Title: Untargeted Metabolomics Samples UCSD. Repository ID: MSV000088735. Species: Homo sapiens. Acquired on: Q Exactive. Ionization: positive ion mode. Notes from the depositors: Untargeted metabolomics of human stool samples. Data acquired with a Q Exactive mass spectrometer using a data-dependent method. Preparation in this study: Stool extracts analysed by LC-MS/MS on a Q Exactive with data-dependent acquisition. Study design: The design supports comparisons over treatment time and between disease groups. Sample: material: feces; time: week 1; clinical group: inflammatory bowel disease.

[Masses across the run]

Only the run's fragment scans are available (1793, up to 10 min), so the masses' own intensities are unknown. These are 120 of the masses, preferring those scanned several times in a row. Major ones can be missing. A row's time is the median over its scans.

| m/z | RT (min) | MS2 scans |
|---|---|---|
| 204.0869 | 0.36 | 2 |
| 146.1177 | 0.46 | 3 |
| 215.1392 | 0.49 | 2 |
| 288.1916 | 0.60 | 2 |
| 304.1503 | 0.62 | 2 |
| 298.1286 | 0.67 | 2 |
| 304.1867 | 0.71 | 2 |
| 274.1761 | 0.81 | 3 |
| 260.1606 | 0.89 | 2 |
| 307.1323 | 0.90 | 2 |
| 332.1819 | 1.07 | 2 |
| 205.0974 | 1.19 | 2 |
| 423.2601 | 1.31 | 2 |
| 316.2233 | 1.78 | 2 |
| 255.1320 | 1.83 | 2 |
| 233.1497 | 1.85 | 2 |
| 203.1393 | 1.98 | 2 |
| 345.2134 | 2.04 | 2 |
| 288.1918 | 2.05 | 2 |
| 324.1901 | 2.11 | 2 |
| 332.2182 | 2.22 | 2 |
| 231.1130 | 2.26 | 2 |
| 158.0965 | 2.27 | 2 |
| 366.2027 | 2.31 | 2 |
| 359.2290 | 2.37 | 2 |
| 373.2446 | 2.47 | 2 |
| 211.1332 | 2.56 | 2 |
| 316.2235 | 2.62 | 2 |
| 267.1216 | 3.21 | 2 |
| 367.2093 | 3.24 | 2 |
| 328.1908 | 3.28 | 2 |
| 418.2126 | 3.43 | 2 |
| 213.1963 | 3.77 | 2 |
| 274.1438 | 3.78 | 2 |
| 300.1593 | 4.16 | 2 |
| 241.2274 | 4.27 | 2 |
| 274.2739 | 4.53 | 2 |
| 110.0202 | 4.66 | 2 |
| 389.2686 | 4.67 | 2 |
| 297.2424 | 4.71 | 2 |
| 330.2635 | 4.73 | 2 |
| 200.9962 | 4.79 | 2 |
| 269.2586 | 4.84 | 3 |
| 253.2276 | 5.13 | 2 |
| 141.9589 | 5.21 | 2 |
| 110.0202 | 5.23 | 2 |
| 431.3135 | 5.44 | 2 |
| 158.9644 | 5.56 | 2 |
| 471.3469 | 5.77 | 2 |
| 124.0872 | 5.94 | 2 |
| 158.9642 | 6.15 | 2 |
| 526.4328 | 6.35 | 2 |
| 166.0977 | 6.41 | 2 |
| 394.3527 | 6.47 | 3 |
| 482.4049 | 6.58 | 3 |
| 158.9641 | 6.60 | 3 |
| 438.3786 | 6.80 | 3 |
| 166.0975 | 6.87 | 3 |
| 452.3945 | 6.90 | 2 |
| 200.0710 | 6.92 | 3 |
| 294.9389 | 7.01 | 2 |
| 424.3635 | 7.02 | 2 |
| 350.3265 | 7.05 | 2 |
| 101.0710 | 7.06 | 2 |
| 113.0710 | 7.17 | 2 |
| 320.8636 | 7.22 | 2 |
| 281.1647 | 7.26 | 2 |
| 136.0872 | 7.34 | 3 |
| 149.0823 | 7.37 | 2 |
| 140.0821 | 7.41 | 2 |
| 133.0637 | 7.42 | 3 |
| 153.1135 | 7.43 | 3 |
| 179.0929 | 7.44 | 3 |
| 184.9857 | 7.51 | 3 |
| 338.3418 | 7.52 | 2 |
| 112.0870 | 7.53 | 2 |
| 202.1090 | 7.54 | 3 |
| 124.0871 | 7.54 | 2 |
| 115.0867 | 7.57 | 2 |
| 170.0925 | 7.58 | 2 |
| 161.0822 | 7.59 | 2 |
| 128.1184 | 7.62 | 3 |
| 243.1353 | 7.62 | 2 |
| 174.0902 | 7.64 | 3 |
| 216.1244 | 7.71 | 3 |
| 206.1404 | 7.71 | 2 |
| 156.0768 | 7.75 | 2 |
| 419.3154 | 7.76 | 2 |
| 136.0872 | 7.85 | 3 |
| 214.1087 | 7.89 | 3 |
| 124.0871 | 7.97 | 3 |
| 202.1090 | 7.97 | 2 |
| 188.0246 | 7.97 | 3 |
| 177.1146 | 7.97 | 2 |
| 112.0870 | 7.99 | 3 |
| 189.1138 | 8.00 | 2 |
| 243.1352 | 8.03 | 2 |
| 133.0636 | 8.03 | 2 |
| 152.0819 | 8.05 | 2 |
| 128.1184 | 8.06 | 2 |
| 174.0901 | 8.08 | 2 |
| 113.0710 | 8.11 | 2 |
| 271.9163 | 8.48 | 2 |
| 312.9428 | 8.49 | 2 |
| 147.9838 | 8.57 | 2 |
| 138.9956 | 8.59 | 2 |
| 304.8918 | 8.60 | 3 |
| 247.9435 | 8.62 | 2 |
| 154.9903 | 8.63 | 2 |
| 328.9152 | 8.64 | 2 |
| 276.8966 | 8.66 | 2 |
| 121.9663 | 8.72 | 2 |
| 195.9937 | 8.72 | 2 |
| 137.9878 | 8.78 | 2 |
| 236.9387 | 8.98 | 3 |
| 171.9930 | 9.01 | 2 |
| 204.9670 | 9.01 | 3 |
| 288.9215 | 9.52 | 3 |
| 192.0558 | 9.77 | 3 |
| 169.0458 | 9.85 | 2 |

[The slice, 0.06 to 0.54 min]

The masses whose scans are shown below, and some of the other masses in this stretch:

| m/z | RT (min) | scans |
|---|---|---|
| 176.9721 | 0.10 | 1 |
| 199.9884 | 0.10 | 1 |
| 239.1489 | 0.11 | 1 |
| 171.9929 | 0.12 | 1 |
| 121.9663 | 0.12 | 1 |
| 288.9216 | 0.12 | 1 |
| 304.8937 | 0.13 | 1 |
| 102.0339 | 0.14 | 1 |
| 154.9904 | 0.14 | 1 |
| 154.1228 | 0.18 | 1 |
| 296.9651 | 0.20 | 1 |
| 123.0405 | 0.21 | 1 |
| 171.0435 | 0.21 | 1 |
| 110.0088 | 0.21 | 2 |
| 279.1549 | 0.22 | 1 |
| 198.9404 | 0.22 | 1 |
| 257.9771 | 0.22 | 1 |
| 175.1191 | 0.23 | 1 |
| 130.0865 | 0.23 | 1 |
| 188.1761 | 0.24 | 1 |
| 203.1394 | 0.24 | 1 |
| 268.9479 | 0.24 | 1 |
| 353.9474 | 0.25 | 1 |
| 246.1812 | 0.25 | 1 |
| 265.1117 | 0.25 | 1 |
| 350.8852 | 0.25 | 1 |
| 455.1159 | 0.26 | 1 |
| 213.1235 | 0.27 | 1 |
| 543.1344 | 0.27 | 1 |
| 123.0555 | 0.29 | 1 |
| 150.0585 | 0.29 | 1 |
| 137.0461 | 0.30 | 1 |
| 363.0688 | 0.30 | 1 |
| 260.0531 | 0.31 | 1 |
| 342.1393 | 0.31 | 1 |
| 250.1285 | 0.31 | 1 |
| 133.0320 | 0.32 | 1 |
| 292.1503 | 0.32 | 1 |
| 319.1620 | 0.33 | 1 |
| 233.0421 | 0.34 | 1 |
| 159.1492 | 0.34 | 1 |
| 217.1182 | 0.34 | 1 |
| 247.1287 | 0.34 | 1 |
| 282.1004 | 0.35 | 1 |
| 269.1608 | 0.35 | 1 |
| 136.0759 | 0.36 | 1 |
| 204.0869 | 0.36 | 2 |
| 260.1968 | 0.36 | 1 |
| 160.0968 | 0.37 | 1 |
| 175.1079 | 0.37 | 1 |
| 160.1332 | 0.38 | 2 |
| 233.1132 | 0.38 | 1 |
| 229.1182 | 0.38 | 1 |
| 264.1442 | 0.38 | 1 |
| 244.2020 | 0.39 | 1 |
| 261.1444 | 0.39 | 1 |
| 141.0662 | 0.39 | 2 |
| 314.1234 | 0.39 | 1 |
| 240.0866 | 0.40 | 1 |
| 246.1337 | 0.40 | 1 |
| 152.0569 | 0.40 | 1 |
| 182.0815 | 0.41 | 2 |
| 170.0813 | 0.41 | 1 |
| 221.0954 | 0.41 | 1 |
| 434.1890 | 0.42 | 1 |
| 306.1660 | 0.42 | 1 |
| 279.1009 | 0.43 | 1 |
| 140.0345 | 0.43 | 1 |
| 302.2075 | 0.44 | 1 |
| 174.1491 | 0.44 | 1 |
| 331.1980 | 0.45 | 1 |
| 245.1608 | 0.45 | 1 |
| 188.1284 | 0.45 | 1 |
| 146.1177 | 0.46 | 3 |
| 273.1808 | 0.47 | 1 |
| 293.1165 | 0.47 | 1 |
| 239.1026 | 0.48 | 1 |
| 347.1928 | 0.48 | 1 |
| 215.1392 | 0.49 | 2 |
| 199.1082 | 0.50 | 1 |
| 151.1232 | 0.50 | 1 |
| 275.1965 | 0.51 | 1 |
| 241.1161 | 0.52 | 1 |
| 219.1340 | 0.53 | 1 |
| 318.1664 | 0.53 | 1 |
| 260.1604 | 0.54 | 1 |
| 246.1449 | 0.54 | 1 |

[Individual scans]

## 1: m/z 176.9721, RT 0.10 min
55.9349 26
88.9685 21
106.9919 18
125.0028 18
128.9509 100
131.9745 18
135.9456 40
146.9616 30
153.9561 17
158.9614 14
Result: Reads as inorganic or metal-containing ion.

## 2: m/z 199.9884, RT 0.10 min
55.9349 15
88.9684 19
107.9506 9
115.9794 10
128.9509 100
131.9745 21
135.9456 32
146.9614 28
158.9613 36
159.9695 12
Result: Reads as inorganic or metal-containing ion.

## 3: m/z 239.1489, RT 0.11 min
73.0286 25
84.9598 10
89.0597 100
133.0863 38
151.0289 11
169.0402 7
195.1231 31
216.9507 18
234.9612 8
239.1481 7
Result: Tentatively pentaethylene glycol, OCCOCCOCCOCCOCCO (C10H22O6, [M+H]+). Class: Organooxygen compounds.
Peak assignments: m/z 73.0286 C3H5O2+; m/z 89.0597 C4H9O2+ (C6H14O4 lost); m/z 133.0863 C6H13O3+ (C4H10O3 lost); m/z 195.1231 C8H19O5+ (C2H4O lost); m/z 239.1481 precursor
Candidates for C10H22O6 [M+H]+, with the chance of each: pentaethylene glycol, OCCOCCOCCOCCOCCO 0.70; none of these 0.30

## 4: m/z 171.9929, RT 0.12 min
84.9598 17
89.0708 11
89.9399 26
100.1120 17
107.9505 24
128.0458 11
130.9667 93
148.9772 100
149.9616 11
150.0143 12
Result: Reads as inorganic or metal-containing ion.

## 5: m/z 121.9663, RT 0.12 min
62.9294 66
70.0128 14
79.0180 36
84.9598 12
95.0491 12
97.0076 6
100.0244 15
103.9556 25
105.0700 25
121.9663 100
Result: Mass differences fit H2O to 103.9556.

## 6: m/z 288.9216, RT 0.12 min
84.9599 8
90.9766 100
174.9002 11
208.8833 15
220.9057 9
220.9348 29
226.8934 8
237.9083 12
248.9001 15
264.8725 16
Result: Reads as inorganic or metal-containing ion.

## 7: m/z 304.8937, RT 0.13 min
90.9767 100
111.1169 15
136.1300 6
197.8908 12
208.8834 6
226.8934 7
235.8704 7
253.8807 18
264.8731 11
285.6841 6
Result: Reads as inorganic or metal-containing ion.

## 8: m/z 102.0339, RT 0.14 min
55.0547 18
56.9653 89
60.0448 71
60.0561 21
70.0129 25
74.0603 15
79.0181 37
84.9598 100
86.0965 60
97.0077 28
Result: Not annotated.

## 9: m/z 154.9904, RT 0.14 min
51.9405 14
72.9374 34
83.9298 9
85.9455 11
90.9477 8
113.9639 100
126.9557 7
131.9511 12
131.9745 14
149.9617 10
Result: Reads as inorganic or metal-containing ion.

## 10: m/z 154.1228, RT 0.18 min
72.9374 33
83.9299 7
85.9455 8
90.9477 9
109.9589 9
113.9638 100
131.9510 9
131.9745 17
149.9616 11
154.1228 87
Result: Reads as inorganic or metal-containing ion.

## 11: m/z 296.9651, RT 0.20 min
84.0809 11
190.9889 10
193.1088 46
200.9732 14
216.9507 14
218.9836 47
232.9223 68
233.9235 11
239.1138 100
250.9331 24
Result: Reads as inorganic or metal-containing ion. A better scan would help confirm this.

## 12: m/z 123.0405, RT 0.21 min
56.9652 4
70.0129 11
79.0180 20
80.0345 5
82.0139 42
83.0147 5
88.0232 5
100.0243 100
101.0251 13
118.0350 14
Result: Probably not a sample metabolite as such: magnesium adduct ion, MgC4H7N2O+.

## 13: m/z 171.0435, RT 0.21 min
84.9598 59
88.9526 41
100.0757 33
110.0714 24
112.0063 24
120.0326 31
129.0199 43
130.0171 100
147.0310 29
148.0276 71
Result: Low-mass fragments fit 110.0714 C5H8N3+.

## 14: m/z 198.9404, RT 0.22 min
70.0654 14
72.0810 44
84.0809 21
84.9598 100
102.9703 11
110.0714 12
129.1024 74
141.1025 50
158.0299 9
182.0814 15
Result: Unknown.

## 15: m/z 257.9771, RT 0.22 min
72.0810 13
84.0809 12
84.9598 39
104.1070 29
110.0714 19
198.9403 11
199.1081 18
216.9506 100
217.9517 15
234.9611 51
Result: Reads as inorganic or metal-containing ion.

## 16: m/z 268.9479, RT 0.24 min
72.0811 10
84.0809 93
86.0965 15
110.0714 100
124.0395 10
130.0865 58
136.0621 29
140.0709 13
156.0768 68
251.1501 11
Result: Unassigned.

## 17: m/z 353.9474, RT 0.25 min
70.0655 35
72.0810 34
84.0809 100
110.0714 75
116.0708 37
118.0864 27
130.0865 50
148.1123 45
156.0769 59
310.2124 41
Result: Low-mass fragments fit 148.1123 C10H14N+, 130.0865 C6H12NO2+, 118.0864 C5H12NO2+, 116.0708 C5H10NO2+, 110.0714 C5H8N3+, 84.0809 C5H10N+, 72.0810 C4H10N+, 70.0655 C4H8N+.

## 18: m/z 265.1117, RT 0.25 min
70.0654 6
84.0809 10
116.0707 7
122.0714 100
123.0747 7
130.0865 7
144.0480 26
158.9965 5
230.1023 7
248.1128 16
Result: Composition C12H17N4OS+; not identified further. A better scan would help confirm this.
Peak assignments: m/z 70.0654 C4H8N+ (C8H9N3OS lost); m/z 84.0809 C5H10N+ (C7H7N3OS lost); m/z 122.0714 C6H8N3+ (C6H9NOS lost); m/z 144.0480 C6H10NOS+ (C6H7N3 lost)

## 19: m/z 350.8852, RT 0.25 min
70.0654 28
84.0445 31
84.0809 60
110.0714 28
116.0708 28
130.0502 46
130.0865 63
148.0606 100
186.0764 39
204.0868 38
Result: Low-mass fragments fit 148.0606 C5H10NO4+, 130.0865 C6H12NO2+, 130.0502 C5H8NO3+, 116.0708 C5H10NO2+, 110.0714 C5H8N3+, 84.0809 C5H10N+, 84.0445 C4H6NO+, 70.0654 C4H8N+.

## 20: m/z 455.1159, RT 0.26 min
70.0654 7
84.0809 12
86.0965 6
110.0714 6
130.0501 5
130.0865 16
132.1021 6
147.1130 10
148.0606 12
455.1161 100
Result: Low-mass fragments fit 148.0606 C5H10NO4+, 147.1130 C6H15N2O2+, 132.1021 C6H14NO2+, 130.0865 C6H12NO2+, 130.0501 C5H8NO3+, 110.0714 C5H8N3+, 86.0965 C5H12N+, 84.0809 C5H10N+, 70.0654 C4H8N+. Formula candidates: C16H19N6O10+ 0.17.

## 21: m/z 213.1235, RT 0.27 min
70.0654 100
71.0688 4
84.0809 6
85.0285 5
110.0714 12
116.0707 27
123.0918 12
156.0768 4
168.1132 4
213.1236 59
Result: Likely Pro-Pro, O=C(O)C1CCCN1C(=O)C1CCCN1 or a close isomer (C10H16N2O3, [M+H]+).
Peak assignments: m/z 70.0654 C4H8N+ (C6H9NO3 lost); m/z 84.0809 C5H10N+ (C5H7NO3 lost); m/z 85.0285 C4H5O2+ (C6H12N2O lost); m/z 116.0707 C5H10NO2+ (C5H7NO lost); m/z 123.0918 C7H11N2+ (C3H6O3 lost); m/z 213.1236 precursor

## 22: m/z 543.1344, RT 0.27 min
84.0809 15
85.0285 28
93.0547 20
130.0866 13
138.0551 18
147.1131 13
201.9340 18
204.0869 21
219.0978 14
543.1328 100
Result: Low-mass fragments fit 147.1131 C6H15N2O2+, 138.0551 C7H8NO2+, 130.0866 C6H12NO2+, 93.0547 C3H9O3+, 85.0285 C4H5O2+, 84.0809 C5H10N+. Formula candidates: C17H28N4O14P+ 0.13.

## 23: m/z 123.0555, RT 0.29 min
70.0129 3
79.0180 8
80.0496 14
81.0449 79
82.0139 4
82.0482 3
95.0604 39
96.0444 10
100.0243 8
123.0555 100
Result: Likely formula C6H6N2O ([M+H]+, ion C6H7N2O+).
Peak assignments: m/z 79.0180 C5H3O+ (CH4N2 lost); m/z 80.0496 C5H6N+ (HNCO lost); m/z 81.0449 C4H5N2+ (C2H2O lost); m/z 95.0604 C5H7N2+ (CO lost); m/z 96.0444 C5H6NO+ (HCN lost); m/z 123.0555 precursor
Candidates, with the chance of each: 2-Acetylpyrazine, CC(=O)c1cnccn1 as [M+H]+ 0.40; imidazole propionate, O=C(O)CCc1c[nH]cn1 as [M+H-H2O]+ 0.07; none of these 0.53

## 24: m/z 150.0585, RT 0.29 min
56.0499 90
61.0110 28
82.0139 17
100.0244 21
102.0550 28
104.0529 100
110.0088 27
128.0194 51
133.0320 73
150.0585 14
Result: [M+H]+ of C5H11NO2S. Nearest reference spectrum Methionine, CSCCC(N)C(=O)O; the fit is partial, so an isomer is as likely.
Peak assignments: m/z 56.0499 C3H6N+ (C2H6O2S lost); m/z 61.0110 C2H5S+ (C3H7NO2 lost); m/z 102.0550 C4H8NO2+ (CH4S lost); m/z 104.0529 C4H10NS+ (CH2O2 lost); m/z 133.0320 C5H9O2S+ (NH3 lost); m/z 150.0585 precursor

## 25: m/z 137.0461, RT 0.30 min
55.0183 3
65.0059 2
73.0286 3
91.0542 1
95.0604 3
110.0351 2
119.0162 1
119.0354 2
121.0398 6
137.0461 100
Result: Composition C5H5N4O+; not identified further.

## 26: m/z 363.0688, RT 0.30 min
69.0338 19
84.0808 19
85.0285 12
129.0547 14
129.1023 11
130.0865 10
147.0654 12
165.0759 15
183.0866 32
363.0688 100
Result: Low-mass fragments fit 165.0759 C6H13O5+, 147.0654 C6H11O4+, 130.0865 C6H12NO2+, 129.1023 C6H13N2O+, 129.0547 C6H9O3+, 85.0285 C4H5O2+, 84.0808 C5H10N+, 69.0338 C4H5O+.

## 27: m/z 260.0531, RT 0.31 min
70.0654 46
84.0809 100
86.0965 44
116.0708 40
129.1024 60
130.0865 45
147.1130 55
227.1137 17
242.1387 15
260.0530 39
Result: Likely formula C8H15NO6 ([M+K]+, ion C8H15KNO6+). This ion alone may not settle the call.
Peak assignments: m/z 70.0654 C4H8N+ (C4H7KO6 lost); m/z 84.0809 C5H10N+ (C3H5KO6 lost); m/z 86.0965 C5H12N+ (C3H3KO6 lost); m/z 116.0708 C5H10NO2+ (C3H5KO4 lost); m/z 130.0865 C6H12NO2+ (C2H3KO4 lost); m/z 260.0530 precursor

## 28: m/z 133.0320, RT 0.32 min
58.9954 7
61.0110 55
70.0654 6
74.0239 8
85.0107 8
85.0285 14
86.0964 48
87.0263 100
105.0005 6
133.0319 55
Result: Elutes with scan 24, and together they fit one molecule, C5H11NO2S, as [M+H]+ there and [M+H-NH3]+ here. Without that clue: Mass differences fit CH2O2 to 87.0263, CH4S to 85.0285. Low-mass fragments fit 85.0285 C4H5O2+.

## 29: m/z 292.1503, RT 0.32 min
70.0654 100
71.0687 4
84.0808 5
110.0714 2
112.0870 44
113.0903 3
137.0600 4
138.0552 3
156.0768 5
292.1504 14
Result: Mass differences fit C6H12O6 to 112.0870. Formula candidates: C11H22N3O6+ 0.80. If right, neutral C11H21N3O6, [M+H]+. Under C11H22N3O6+: assigned product ions: 156.0768 C6H10N3O2+, 112.0870 C5H10N3+, 84.0808 C5H10N+, 70.0654 C4H8N+.

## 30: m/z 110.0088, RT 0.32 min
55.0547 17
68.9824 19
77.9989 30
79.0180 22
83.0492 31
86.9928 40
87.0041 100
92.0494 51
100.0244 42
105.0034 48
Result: Probably not a sample metabolite as such: magnesium adduct ion, MgC3H4NO2+.

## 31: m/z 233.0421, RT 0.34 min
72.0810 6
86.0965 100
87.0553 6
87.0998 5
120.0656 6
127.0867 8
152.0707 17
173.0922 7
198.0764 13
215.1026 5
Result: Low-mass fragments fit 87.0553 C3H7N2O+, 72.0810 C4H10N+.

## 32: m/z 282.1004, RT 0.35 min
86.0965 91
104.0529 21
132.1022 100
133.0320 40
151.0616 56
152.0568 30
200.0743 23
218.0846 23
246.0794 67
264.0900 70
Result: Mass differences fit H2O to 264.0900, 2 H2O to 246.0794, CH2O2 + H2O to 218.0846. Formula candidates: C10H20NO6S+ 0.52; C13H17ClN3O2+ 0.32; C12H17N3O3P+ 0.10. If right, neutral C10H19NO6S, [M+H]+. Under C10H20NO6S+: assigned product ions: 264.0900 C10H18NO5S+, 246.0794 C10H16NO4S+, 218.0846 C9H16NO3S+, 200.0743 C9H14NO2S+, 133.0320 C5H9O2S+, 132.1022 C6H14NO2+, 104.0529 C4H10NS+, 86.0965 C5H12N+.

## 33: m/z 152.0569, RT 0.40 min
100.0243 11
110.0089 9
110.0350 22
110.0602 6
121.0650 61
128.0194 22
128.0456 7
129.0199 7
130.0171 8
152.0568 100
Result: Composition C5H6N5O+; not identified further.

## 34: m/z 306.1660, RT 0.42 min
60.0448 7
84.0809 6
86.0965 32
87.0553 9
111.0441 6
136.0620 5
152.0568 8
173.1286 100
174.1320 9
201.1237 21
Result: Likely formula C12H23N3O6 ([M+H]+, ion C12H24N3O6+).
Peak assignments: m/z 60.0448 C2H6NO+; m/z 84.0809 C5H10N+; m/z 86.0965 C5H12N+; m/z 87.0553 C3H7N2O+; m/z 111.0441 C6H7O2+ (C6H17N3O4 lost); m/z 173.1286 C8H17N2O2+ (C4H7NO4 lost); m/z 201.1237 C9H17N2O3+ (C3H7NO3 lost)
Candidates for C12H23N3O6 [M+H]+, with the chance of each: Ser-Leu-Ser, CC(C)CC(NC(=O)C(N)CO)C(=O)NC(CO)C(=O)O 0.16; Ser-Ile-Ser, CCC(C)C(NC(=O)C(N)CO)C(=O)NC(CO)C(=O)O 0.04; none of these 0.80

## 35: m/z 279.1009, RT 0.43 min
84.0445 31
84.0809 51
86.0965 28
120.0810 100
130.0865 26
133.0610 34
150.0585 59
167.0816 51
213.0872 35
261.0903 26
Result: Tentatively Glu-Met, CSCCC(NC(=O)C(N)CCC(=O)O)C(=O)O or a related isomer (C10H18N2O5S, [M+H]+).
Peak assignments: m/z 84.0445 C4H6NO+ (C6H13NO4S lost); m/z 84.0809 C5H10N+ (C5H9NO5S lost); m/z 86.0965 C5H12N+ (C5H7NO5S lost); m/z 120.0810 C8H10N+; m/z 130.0865 C6H12NO2+ (C4H7NO3S lost); m/z 133.0610 C4H9N2O3+ (C6H10O2S lost); m/z 150.0585 C5H12NO2S+ (C5H7NO3 lost); m/z 167.0816 C8H11N2O2+; m/z 213.0872 C9H13N2O4+; m/z 261.0903 C10H17N2O4S+ (H2O lost)

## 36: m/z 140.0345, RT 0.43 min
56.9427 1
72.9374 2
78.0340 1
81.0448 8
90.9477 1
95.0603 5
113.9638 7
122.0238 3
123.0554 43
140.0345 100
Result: Best ion formula, uncertain: C6H6NO3+.

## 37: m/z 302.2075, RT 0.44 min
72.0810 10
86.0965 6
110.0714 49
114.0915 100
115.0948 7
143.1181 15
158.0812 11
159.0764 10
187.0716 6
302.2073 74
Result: Likely formula C14H27N3O4 ([M+H]+, ion C14H28N3O4+).
Peak assignments: m/z 72.0810 C4H10N+; m/z 86.0965 C5H12N+; m/z 110.0714 C5H8N3+ (C9H20O4 lost); m/z 114.0915 C6H12NO+ (C8H16N2O3 lost); m/z 143.1181 C7H15N2O+ (C7H13NO3 lost); m/z 158.0812 C7H12NO3+ (C7H16N2O lost); m/z 159.0764 C6H11N2O3+ (C8H17NO lost); m/z 187.0716 C7H11N2O4+ (C7H17N lost); m/z 302.2073 precursor

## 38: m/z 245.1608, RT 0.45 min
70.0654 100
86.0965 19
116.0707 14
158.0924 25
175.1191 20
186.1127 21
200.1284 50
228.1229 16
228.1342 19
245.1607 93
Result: Tentatively C4:0 N-Acyl Arginine, CCCC(=O)NC(CCCNC(=N)N)C(=O)O or a related isomer (C10H20N4O3, [M+H]+). The candidate was generated in silico.
Peak assignments: m/z 70.0654 C4H8N+ (C6H13N3O3 lost); m/z 86.0965 C5H12N+ (C5H9N3O3 lost); m/z 116.0707 C5H10NO2+ (C5H11N3O lost); m/z 158.0924 C6H12N3O2+ (C4H9NO lost); m/z 175.1191 C6H15N4O2+ (C4H6O lost); m/z 186.1127 C9H16NO3+ (CH5N3 lost); m/z 228.1342 C10H18N3O3+ (NH3 lost); m/z 245.1607 precursor

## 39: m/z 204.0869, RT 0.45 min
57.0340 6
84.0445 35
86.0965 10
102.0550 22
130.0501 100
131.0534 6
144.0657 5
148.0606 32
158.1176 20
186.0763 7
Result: Tentatively 2-(propanoylamino)pentanedioic acid, CCC(=O)NC(CCC(=O)O)C(=O)O or a related isomer (C8H13NO5, [M+H]+).
Peak assignments: m/z 57.0340 C3H5O+ (C5H9NO4 lost); m/z 84.0445 C4H6NO+ (C4H8O4 lost); m/z 86.0965 C5H12N+ (C3H2O5 lost); m/z 102.0550 C4H8NO2+ (C4H6O3 lost); m/z 130.0501 C5H8NO3+ (C3H6O2 lost); m/z 144.0657 C6H10NO3+ (C2H4O2 lost); m/z 148.0606 C5H10NO4+ (C3H4O lost); m/z 186.0763 C8H12NO4+ (H2O lost)
Candidates for C8H13NO5 [M+H]+, with the chance of each: 2-(propanoylamino)pentanedioic acid, CCC(=O)NC(CCC(=O)O)C(=O)O 0.42; none of these 0.58

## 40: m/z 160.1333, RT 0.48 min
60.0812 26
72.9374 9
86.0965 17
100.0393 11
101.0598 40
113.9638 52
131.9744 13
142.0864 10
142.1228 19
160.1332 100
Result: Composition C8H18NO2+; not identified further.
Peak assignments: m/z 60.0812 C3H10N+ (C5H8O2 lost); m/z 86.0965 C5H12N+ (C3H6O2 lost); m/z 101.0598 C5H9O2+ (C3H9N lost); m/z 142.1228 C8H16NO+ (H2O lost); m/z 160.1332 precursor

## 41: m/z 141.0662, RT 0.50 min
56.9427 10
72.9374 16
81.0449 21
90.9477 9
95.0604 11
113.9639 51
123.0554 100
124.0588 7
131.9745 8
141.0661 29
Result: Best ion formula, uncertain: C6H9N2O2+.
Peak assignments: m/z 81.0449 C4H5N2+ (C2H4O2 lost); m/z 95.0604 C5H7N2+ (CH2O2 lost); m/z 123.0554 C6H7N2O+ (H2O lost); m/z 141.0661 precursor
Candidates for C6H8N2O2 [M+H]+, with the chance of each: imidazole propionate, O=C(O)CCc1c[nH]cn1 0.33; none of these 0.67

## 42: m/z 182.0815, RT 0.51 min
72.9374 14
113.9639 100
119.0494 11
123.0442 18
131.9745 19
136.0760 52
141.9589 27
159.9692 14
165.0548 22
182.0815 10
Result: Composition C9H12NO3+; not identified further. May be an in-source fragment. Some main peaks are unassigned, so the spectrum may be mixed.

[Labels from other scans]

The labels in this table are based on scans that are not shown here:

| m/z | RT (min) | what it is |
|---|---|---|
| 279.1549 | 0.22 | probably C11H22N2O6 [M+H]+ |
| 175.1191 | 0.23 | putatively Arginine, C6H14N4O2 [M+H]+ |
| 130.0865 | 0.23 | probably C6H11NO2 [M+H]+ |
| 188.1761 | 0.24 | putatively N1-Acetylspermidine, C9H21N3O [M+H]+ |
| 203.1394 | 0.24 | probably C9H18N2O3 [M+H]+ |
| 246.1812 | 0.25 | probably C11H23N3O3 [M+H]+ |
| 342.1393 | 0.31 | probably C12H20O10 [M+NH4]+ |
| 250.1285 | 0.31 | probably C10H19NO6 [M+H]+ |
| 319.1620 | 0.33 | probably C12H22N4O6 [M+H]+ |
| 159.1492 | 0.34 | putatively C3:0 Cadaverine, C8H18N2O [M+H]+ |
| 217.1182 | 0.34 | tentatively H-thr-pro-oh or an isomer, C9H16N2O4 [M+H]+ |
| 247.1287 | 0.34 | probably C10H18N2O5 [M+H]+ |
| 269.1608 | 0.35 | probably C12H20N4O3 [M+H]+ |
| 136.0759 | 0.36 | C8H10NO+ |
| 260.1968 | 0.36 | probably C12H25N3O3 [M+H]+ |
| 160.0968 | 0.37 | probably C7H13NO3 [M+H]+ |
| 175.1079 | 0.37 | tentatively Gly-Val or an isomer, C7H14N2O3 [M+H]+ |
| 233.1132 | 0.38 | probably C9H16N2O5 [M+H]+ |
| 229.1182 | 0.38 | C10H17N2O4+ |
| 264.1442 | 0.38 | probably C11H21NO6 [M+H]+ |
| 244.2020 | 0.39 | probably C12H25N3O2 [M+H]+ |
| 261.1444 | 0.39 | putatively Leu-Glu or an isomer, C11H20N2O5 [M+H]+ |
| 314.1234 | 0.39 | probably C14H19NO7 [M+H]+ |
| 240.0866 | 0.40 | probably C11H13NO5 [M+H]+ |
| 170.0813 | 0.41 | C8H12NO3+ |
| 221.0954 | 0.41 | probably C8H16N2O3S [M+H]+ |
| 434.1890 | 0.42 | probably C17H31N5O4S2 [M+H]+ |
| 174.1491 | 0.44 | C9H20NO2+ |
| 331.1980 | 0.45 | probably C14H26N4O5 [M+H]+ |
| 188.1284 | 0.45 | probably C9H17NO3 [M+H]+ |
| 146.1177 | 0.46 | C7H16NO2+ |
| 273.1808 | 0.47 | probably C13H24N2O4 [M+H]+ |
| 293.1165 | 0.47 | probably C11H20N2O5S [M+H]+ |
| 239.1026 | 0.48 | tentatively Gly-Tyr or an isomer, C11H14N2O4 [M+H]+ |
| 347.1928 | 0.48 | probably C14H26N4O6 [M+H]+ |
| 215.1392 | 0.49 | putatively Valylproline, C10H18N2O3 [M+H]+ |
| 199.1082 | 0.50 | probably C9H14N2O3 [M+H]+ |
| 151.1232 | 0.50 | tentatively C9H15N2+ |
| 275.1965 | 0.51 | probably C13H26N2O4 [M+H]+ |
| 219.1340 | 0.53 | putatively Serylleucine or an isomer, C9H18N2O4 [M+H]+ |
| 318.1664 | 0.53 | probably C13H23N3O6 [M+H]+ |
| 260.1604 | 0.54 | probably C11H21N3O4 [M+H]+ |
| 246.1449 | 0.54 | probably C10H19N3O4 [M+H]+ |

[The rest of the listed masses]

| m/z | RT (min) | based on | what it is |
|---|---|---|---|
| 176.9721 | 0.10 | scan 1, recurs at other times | probably an inorganic or metal-containing ion (perhaps background, or a peak's tail) |
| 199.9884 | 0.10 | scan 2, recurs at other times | probably an inorganic or metal-containing ion (perhaps background, or a peak's tail) |
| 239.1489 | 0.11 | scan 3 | tentatively pentaethylene glycol, C10H22O6 [M+H]+, usually a lab contaminant |
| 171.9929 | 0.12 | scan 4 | probably an inorganic or metal-containing ion |
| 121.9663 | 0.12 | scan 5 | unknown |
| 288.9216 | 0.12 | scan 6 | probably an inorganic or metal-containing ion |
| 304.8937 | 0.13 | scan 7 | probably an inorganic or metal-containing ion |
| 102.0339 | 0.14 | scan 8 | unknown |
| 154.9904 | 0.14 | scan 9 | probably an inorganic or metal-containing ion |
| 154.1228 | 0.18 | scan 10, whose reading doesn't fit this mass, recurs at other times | unknown (perhaps background, or a peak's tail) |
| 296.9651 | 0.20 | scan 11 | probably an inorganic or metal-containing ion |
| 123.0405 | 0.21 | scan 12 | probably a magnesium adduct ion |
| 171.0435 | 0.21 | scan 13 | unknown |
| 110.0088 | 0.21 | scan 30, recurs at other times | probably a magnesium adduct ion (perhaps background, or a peak's tail) |
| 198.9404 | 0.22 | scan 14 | unknown |
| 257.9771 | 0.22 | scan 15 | probably an inorganic or metal-containing ion |
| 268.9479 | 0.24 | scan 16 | unknown |
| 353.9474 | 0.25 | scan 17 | unknown |
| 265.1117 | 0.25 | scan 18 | probably C12H17N4OS+ |
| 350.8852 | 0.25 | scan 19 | unknown |
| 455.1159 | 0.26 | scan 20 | unknown |
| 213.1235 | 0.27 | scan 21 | likely Pro-Pro or an isomer, C10H16N2O3 [M+H]+ |
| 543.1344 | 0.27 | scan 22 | unknown |
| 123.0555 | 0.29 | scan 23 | probably C6H6N2O [M+H]+ |
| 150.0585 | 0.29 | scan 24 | tentatively Methionine or an isomer, C5H11NO2S [M+H]+ |
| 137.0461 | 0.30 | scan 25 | probably C5H5N4O+ |
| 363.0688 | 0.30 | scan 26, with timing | probably [M+K]+ of the molecule that gives 342.1393 (C12H20O10) |
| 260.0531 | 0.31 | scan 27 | probably C8H15NO6 [M+K]+ |
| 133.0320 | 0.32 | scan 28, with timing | probably [M+H-NH3]+ of the molecule that gives 150.0585 (tentatively Methionine or an isomer) |
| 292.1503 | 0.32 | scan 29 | unknown |
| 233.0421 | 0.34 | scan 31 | unknown |
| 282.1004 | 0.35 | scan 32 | unknown |
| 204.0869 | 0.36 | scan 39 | tentatively 2-(propanoylamino)pentanedioic acid or an isomer, C8H13NO5 [M+H]+ |
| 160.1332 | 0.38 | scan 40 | C8H18NO2+ |
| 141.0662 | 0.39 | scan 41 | tentatively C6H9N2O2+ |
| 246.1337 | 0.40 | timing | probably [M+H-H2O]+ of the molecule that gives 264.1442 (C11H21NO6) |
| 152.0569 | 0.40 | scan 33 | probably C5H6N5O+ |
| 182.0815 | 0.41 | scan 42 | probably C9H12NO3+ (the spectrum may be mixed) |
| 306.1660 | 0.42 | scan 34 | probably C12H23N3O6 [M+H]+ |
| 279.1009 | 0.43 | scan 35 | tentatively Glu-Met or an isomer, C10H18N2O5S [M+H]+ |
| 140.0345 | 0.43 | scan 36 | tentatively C6H6NO3+ |
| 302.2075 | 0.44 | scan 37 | probably C14H27N3O4 [M+H]+ |
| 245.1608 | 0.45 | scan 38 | tentatively C4:0 N-Acyl Arginine or an isomer, C10H20N4O3 [M+H]+ |
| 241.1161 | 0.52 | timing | probably [M+Na]+ of the molecule that gives 219.1340 (putatively Serylleucine or an isomer) |

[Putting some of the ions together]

- At 0.29 min, 2 masses probably come from one molecule, tentatively Methionine or an isomer (C5H11NO2S): 150.0585 [M+H]+ and 133.0320 [M+H-NH3]+.
- At 0.31 min, 2 masses probably come from one molecule, C12H20O10: 342.1393 [M+NH4]+ and 363.0688 [M+K]+.
- At 0.38 min, 2 masses probably come from one molecule, C11H21NO6: 264.1442 [M+H]+ and 246.1337 [M+H-H2O]+.
- At 0.53 min, 2 masses probably come from one molecule, putatively Serylleucine or an isomer (C9H18N2O4): 219.1340 [M+H]+ and 241.1161 [M+Na]+.